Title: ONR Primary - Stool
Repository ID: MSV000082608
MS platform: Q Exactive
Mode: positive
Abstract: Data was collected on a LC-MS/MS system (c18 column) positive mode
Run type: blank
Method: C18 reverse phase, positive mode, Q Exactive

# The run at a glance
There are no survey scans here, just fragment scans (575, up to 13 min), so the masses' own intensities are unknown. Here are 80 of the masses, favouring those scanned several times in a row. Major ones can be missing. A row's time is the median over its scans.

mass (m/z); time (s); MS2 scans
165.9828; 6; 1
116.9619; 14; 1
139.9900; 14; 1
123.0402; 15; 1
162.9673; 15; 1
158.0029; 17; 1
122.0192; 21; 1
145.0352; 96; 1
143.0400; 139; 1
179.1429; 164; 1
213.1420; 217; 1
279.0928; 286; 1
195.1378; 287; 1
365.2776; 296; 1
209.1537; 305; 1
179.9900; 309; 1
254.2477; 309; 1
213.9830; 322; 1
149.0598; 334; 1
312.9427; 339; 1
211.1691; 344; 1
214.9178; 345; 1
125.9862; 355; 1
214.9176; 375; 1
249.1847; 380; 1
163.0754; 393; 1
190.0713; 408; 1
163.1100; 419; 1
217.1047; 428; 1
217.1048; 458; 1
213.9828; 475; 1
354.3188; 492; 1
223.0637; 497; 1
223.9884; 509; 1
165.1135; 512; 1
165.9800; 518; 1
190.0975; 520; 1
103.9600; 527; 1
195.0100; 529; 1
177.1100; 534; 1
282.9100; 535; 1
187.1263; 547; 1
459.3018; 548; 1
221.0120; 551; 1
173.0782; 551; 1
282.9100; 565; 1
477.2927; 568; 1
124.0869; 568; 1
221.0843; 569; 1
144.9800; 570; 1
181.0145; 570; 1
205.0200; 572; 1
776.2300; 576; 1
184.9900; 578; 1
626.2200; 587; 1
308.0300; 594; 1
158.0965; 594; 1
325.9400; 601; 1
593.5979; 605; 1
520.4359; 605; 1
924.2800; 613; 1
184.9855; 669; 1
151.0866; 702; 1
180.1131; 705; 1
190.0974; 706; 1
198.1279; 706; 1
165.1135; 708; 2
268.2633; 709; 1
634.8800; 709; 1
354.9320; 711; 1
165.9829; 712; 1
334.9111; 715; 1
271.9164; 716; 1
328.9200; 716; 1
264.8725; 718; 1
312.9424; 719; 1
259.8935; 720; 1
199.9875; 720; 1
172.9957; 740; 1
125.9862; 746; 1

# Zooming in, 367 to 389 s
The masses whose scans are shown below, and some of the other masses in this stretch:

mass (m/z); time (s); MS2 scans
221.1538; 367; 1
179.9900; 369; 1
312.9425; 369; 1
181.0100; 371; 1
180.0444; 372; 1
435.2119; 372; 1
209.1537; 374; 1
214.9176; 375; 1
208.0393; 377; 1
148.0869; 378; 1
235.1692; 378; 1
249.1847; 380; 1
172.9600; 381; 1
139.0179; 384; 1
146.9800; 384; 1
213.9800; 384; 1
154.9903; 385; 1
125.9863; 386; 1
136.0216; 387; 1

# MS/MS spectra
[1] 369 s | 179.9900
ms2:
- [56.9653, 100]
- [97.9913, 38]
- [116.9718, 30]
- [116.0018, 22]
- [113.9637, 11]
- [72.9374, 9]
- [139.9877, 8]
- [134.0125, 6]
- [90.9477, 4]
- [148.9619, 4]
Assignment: Likely inorganic or metal-containing ion.

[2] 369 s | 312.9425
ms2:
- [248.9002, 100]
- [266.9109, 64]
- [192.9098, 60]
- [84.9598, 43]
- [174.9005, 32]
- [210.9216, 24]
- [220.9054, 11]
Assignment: Likely inorganic or metal-containing ion.

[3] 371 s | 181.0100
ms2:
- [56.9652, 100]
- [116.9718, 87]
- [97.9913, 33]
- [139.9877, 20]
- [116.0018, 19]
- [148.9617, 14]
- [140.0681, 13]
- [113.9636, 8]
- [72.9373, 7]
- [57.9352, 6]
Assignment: Likely inorganic or metal-containing ion.

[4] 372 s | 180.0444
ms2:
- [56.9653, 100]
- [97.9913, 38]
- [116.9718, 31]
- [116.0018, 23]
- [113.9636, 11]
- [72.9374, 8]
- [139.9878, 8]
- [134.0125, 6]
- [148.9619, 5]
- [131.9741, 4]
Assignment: Likely calcium adduct ion: CaC6H10N3O+.

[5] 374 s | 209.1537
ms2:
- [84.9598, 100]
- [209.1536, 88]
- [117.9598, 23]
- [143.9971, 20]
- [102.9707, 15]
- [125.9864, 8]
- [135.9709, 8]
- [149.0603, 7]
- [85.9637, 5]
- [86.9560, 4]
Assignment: Composition C13H21O2+; not identified further. A better scan would help confirm this. Some main peaks are unassigned, so the spectrum may be mixed.

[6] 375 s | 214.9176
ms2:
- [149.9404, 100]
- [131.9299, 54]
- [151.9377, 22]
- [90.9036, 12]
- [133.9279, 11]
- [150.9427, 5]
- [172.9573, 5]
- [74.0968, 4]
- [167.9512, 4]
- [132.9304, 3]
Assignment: Likely inorganic or metal-containing ion.

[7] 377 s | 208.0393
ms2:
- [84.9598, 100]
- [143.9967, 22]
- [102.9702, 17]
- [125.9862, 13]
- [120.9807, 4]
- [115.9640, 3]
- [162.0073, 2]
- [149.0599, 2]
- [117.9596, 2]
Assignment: Likely calcium adduct ion: CaC7H10N3O2+.

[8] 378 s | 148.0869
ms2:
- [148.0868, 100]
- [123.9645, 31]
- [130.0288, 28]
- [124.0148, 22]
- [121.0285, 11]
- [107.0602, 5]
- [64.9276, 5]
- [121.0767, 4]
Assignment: Best ion formula, uncertain: C8H10N3+. A better scan would help confirm this.

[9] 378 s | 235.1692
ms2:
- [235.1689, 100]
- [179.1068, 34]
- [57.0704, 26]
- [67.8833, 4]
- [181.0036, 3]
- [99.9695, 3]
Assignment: Likely formula C15H22O2 ([M+H]+, ion C15H23O2+).
Structure candidates for C15H22O2 [M+H]+, most likely first: 3,5-Ditert-butyl-4-hydroxybenzaldehyde, CC(C)(C)c1cc(C=O)cc(C(C)(C)C)c1O, p=0.26; 1-(4-butoxyphenyl)pentan-1-one, CCCCOc1ccc(C(=O)CCCC)cc1, p=0.07; 3,5-Di-tert-butylsalicylaldehyde, CC(C)(C)c1cc(C=O)c(O)c(C(C)(C)C)c1, p=0.07; other, p=0.60
Peak assignments: 57.0704 = C4H9+ loss of C11H14O2; 179.1068 = C11H15O2+ loss of C4H8; 235.1689 = precursor

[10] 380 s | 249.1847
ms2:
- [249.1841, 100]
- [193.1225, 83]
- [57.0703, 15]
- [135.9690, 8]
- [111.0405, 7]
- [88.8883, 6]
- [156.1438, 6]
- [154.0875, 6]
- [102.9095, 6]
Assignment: Tentatively 3',5'-Bis(tert-butyl)-4'-hydroxyacetophenone, CC(=O)c1cc(C(C)(C)C)c(O)c(C(C)(C)C)c1 (C16H24O2, [M+H]+).
Structure candidates for C16H24O2 [M+H]+, most likely first: 3',5'-Bis(tert-butyl)-4'-hydroxyacetophenone, CC(=O)c1cc(C(C)(C)C)c(O)c(C(C)(C)C)c1, p=0.51; butyl 4-tert-butyl-3-methylbenzoate, CCCCOC(=O)c1ccc(C(C)(C)C)c(C)c1, p=0.04; other, p=0.45
Peak assignments: 57.0703 = C4H9+ loss of C12H16O2; 193.1225 = C12H17O2+ loss of C4H8; 249.1841 = precursor

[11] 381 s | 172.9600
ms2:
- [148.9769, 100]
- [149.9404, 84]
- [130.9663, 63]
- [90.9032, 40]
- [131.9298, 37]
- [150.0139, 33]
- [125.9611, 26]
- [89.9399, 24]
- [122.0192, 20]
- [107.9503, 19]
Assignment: Likely inorganic or metal-containing ion.

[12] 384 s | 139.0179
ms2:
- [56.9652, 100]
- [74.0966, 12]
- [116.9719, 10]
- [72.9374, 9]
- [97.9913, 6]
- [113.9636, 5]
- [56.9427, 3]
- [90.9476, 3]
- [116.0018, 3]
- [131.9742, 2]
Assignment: Likely inorganic or metal-containing ion.

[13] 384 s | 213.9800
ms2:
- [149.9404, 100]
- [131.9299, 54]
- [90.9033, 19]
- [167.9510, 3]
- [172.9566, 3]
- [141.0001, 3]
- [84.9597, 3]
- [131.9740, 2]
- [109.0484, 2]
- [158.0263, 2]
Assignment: Likely inorganic or metal-containing ion.

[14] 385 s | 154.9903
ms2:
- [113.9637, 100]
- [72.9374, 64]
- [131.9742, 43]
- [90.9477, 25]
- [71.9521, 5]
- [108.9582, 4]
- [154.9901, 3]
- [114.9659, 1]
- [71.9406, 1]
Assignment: Likely inorganic or metal-containing ion.

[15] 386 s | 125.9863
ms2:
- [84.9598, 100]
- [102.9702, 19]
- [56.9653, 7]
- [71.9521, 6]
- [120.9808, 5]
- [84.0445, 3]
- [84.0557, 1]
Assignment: Likely calcium adduct ion: CaC3H4NO2+.

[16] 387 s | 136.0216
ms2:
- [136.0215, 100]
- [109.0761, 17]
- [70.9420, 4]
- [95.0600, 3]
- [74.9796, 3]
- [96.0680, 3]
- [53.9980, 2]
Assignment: No confident match or formula.

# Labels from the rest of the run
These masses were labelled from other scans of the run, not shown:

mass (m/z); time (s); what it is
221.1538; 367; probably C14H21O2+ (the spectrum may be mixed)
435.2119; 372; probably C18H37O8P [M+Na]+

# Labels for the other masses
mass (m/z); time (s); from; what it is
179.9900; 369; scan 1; probably an inorganic or metal-containing ion
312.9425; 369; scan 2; probably an inorganic or metal-containing ion
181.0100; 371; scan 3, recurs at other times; probably an inorganic or metal-containing ion (perhaps background, or a peak's tail)
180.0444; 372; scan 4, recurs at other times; probably a calcium adduct ion (perhaps background, or a peak's tail)
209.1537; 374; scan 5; probably C13H21O2+ (the spectrum may be mixed)
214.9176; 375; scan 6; probably an inorganic or metal-containing ion
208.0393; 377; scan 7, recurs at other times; probably a calcium adduct ion (perhaps background, or a peak's tail)
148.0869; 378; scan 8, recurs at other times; tentatively C8H10N3+ (perhaps background, or a peak's tail)
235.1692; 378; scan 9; probably C15H22O2 [M+H]+
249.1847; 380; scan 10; tentatively 3',5'-Bis(tert-butyl)-4'-hydroxyacetophenone, C16H24O2 [M+H]+, usually a lab contaminant
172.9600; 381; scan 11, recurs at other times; probably an inorganic or metal-containing ion (perhaps background, or a peak's tail)
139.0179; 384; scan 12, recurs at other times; probably an inorganic or metal-containing ion (perhaps background, or a peak's tail)
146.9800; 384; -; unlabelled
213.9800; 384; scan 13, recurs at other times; probably an inorganic or metal-containing ion (perhaps background, or a peak's tail)
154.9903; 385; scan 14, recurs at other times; probably an inorganic or metal-containing ion (perhaps background, or a peak's tail)
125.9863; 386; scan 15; probably a calcium adduct ion
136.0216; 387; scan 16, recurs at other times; unlabelled (perhaps background, or a peak's tail)